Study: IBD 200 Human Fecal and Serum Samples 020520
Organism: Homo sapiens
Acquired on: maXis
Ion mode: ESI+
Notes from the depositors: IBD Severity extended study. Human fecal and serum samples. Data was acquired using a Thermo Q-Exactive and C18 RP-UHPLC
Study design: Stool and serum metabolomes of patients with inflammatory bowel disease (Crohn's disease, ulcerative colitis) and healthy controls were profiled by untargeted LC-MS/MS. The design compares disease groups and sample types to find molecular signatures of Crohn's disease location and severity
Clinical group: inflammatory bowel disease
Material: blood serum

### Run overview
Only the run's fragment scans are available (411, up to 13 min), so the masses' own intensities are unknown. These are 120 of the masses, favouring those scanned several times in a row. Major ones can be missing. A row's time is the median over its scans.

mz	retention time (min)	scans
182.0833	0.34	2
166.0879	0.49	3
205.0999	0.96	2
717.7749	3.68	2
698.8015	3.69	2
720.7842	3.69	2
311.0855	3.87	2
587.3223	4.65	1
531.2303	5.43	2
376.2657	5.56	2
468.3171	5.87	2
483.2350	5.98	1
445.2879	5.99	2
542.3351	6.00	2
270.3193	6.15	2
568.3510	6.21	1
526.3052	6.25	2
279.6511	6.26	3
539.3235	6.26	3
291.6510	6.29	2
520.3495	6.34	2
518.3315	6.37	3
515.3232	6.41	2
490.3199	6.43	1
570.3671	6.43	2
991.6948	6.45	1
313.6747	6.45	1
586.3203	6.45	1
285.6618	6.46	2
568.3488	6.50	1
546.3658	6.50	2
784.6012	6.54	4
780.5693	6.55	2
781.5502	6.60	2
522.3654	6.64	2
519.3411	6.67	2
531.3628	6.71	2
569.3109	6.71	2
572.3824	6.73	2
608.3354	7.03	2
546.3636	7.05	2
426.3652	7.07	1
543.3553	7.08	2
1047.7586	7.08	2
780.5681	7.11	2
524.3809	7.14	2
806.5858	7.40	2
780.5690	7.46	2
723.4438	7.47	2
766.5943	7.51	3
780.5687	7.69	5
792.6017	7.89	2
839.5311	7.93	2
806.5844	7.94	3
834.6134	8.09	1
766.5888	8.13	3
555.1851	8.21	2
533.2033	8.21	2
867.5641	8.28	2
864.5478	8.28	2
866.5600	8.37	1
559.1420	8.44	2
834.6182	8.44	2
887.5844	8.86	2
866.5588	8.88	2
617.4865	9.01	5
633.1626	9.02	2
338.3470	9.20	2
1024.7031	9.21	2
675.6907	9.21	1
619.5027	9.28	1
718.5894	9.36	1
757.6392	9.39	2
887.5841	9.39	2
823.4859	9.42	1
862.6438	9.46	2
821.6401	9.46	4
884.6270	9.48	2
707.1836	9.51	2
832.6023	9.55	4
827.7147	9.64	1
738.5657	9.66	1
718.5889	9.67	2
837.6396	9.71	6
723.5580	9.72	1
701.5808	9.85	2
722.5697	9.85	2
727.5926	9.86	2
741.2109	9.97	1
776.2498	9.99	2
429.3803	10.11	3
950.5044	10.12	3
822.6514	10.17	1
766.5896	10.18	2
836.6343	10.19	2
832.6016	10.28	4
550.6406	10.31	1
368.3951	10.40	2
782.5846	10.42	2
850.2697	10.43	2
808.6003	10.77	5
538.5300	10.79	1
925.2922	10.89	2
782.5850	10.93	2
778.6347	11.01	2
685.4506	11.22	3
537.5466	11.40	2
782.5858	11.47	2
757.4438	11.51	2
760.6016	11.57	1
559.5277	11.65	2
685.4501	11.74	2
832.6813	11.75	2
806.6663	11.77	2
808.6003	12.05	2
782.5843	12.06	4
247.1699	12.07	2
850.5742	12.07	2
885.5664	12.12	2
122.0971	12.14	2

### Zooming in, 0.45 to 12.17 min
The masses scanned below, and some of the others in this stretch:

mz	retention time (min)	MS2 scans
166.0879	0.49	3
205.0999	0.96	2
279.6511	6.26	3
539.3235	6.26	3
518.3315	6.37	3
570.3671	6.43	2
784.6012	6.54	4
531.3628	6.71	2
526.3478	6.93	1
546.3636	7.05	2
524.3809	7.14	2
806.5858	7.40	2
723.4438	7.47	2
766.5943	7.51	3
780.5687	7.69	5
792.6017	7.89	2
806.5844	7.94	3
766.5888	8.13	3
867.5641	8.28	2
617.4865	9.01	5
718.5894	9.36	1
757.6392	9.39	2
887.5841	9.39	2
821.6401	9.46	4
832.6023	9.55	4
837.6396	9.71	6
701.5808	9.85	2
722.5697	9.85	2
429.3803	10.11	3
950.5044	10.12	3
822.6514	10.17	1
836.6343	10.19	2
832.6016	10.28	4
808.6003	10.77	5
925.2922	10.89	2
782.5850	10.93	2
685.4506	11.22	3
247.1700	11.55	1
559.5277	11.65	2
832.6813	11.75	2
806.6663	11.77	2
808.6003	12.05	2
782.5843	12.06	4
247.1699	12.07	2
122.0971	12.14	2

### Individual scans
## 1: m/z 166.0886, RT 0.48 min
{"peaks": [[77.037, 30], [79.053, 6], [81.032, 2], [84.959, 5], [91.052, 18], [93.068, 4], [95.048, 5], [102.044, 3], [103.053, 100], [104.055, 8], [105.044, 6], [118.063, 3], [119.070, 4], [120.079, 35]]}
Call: [M+H]+ of C9H11NO2; best candidate, uncertain: Phenylalanine, NC(Cc1ccccc1)C(=O)O.
Peak formulas, by exact mass:
- m/z 77.037 C6H5+
- m/z 79.053 C6H7+
- m/z 91.052 C7H7+
- m/z 93.068 C7H9+
- m/z 95.048 C6H7O+
- m/z 103.053 C8H7+
- m/z 120.079 C8H10N+
Possible structures for C9H11NO2 [M+H]+ (probability):
- Phenylalanine, NC(Cc1ccccc1)C(=O)O: 0.67
- none of these: 0.33

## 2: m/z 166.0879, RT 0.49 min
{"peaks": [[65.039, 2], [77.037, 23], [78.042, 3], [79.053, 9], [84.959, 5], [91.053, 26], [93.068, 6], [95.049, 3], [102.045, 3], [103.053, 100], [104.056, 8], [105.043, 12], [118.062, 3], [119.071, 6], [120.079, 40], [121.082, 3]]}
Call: [M+H]+ of C9H11NO2; best candidate, uncertain: Phenylalanine, NC(Cc1ccccc1)C(=O)O.
Peak formulas, by exact mass:
- m/z 77.037 C6H5+
- m/z 79.053 C6H7+
- m/z 91.053 C7H7+
- m/z 103.053 C8H7+
- m/z 120.079 C8H10N+
Possible structures for C9H11NO2 [M+H]+ (probability):
- Phenylalanine, NC(Cc1ccccc1)C(=O)O: 0.67
- none of these: 0.33

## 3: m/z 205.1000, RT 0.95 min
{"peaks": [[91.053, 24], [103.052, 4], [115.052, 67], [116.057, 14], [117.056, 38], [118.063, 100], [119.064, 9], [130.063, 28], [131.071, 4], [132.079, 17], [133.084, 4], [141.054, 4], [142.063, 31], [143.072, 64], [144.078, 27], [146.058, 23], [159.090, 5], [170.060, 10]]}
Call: [M+H]+ of C11H12N2O2; best candidate, uncertain: Tryptophan, NC(Cc1c[nH]c2ccccc12)C(=O)O. Much of the strong signal is not assigned to this ion.

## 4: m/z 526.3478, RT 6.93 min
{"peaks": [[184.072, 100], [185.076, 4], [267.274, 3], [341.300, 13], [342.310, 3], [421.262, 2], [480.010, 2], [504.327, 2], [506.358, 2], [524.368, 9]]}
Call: Likely formula C25H52NO8P ([M+H]+, ion C25H53NO8P+). Likely class: Glycerophospholipids. This scan alone may not settle the call.

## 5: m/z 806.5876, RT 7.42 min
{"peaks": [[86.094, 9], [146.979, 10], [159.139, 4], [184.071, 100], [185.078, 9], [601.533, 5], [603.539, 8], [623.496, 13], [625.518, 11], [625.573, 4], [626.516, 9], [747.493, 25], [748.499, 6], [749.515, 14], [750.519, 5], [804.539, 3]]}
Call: Best ion formula, uncertain: C43H85NO10P+. This scan alone may not settle the call.
Peak formulas, by exact mass:
- m/z 603.539 C39H71O4+

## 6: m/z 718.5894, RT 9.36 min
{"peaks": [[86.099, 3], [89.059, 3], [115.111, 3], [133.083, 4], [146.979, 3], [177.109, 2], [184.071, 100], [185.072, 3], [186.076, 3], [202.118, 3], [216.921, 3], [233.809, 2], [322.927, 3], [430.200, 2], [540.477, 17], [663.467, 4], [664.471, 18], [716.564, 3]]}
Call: A weak lead: SM 34:2;O2, C39H77N2O6P, [M+NH4]+. Another ion of the same compound would help confirm this.

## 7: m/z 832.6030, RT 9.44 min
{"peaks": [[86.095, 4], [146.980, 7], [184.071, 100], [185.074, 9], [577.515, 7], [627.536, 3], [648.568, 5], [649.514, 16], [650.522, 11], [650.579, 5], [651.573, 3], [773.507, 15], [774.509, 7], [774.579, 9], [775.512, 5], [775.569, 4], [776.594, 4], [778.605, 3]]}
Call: A weak lead: PS 39:1, C45H86NO10P, [M+H]+. This scan alone may not settle the call.
Peak formulas, by exact mass:
- m/z 86.095 C5H12N+

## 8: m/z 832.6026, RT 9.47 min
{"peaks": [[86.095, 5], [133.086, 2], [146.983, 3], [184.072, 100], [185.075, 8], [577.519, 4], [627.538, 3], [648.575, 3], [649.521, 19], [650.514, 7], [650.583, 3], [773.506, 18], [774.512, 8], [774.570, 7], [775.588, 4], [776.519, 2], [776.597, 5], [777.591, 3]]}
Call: A weak lead: PS 39:1, C45H86NO10P, [M+H]+. This scan alone may not settle the call.
Peak formulas, by exact mass:
- m/z 86.095 C5H12N+
- m/z 577.519 C37H69O4+
- m/z 774.570 C42H81NO9P+
- m/z 775.588 C43H84O9P+

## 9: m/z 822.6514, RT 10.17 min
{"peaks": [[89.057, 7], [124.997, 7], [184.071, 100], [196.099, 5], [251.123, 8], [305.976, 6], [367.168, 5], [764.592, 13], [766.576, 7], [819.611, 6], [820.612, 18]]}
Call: Best ion formula, uncertain: C47H89N3O6P+.
Peak formulas, by exact mass:
- m/z 124.997 C4HN2O3+
- m/z 764.592 C45H83NO6P+
- m/z 766.576 C43H81N3O6P+

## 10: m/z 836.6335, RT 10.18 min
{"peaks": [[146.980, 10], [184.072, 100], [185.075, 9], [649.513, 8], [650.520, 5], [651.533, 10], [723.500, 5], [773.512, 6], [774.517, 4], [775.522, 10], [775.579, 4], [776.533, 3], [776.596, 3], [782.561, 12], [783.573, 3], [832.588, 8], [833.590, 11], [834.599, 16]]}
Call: A weak lead: PC O-40:7, C48H84NO7P, [M+NH4]+. The selected precursor is its M+1 isotope peak.

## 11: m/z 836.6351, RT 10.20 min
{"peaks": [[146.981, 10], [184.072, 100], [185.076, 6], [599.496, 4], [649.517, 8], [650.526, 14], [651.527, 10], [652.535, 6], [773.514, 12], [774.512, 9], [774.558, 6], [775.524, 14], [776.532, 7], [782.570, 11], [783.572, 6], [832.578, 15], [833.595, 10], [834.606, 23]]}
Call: A weak lead: PC O-40:7, C48H84NO7P, [M+NH4]+. The selected precursor is its M+1 isotope peak.

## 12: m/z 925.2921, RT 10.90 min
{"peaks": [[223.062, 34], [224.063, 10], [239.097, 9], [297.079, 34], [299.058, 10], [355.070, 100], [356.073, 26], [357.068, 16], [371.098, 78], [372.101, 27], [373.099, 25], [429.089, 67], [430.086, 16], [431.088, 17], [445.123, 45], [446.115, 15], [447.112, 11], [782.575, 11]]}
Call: Likely siloxane background ion.

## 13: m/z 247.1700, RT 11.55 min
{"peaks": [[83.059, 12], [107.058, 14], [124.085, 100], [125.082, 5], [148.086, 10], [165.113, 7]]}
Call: Best ion formula, uncertain: C12H19N6+.
Peak formulas, by exact mass:
- m/z 83.059 C4H7N2+
- m/z 124.085 C6H10N3+
- m/z 125.082 C5H9N4+
- m/z 148.086 C8H10N3+
- m/z 165.113 C8H13N4+

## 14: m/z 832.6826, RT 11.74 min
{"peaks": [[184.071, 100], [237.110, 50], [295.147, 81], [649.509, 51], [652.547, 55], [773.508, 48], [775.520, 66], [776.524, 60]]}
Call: A weak lead: PC 39:0, C47H94NO8P, [M+H]+.

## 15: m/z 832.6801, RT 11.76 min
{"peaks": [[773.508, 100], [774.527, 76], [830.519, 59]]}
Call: Best ion formula, uncertain: C47H95NO8P+. This scan alone may not settle the call.

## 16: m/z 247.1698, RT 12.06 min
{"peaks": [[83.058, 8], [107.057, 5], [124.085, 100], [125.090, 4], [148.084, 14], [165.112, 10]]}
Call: Best ion formula, uncertain: C12H19N6+.
Peak formulas, by exact mass:
- m/z 124.085 C6H10N3+
- m/z 165.112 C8H13N4+

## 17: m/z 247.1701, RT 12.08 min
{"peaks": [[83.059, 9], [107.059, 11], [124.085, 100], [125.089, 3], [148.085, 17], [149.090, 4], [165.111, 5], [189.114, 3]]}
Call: Best ion formula, uncertain: C12H19N6+.
Peak formulas, by exact mass:
- m/z 83.059 C4H7N2+
- m/z 107.059 C6H7N2+
- m/z 124.085 C6H10N3+
- m/z 148.085 C8H10N3+

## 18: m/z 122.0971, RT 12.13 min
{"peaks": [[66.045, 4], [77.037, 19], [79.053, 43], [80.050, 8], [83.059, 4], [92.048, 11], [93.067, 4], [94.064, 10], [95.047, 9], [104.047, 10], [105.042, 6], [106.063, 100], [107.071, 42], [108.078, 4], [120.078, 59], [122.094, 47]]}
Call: Likely formula C8H11N ([M+H]+, ion C8H12N+).
Peak formulas, by exact mass:
- m/z 77.037 C6H5+
- m/z 79.053 C6H7+
- m/z 80.050 C5H6N+
- m/z 92.048 C6H6N+
- m/z 94.064 C6H8N+
- m/z 106.063 C7H8N+
Possible structures for C8H11N [M+H]+ (probability):
- 2,4,6-Trimethylpyridine, Cc1cc(C)nc(C)c1: 0.21
- 3,5-Xylidine, Cc1cc(C)cc(N)c1: 0.04
- 2,3-Xylidine, Cc1cccc(N)c1C: 0.03
- 2,4-Dimethylaniline, Cc1ccc(N)c(C)c1: 0.03
- none of these: 0.69

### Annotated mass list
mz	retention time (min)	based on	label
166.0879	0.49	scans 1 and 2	tentatively Phenylalanine, C9H11NO2 [M+H]+
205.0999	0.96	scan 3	tentatively Tryptophan, C11H12N2O2 [M+H]+ (the spectrum may be mixed)
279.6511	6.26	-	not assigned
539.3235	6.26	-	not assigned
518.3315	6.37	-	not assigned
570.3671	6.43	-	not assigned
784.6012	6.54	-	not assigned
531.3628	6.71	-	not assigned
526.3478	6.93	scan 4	probably C25H52NO8P [M+H]+
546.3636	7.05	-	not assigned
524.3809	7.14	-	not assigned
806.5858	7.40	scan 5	tentatively C43H85NO10P+
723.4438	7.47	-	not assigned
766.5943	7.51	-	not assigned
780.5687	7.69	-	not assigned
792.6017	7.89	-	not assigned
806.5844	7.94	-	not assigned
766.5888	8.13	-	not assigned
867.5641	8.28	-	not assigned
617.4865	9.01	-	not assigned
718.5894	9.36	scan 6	tentatively SM 34:2;O2, C39H77N2O6P [M+NH4]+
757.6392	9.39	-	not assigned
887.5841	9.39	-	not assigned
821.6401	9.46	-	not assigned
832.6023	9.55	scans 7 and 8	tentatively PS 39:1, C45H86NO10P [M+H]+
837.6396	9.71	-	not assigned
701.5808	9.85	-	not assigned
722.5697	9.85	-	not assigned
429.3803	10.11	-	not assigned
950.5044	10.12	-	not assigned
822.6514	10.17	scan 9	tentatively C47H89N3O6P+
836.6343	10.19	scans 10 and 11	perhaps an isotope peak of C48H88N2O7P+
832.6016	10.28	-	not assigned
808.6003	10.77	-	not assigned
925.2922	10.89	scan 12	probably a siloxane background ion
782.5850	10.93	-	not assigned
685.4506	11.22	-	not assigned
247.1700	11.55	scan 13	tentatively C12H19N6+
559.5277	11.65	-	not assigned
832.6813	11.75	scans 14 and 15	tentatively PC 39:0, C47H94NO8P [M+H]+
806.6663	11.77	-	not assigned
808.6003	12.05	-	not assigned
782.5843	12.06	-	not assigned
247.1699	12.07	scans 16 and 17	tentatively C12H19N6+
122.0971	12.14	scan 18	probably C8H11N [M+H]+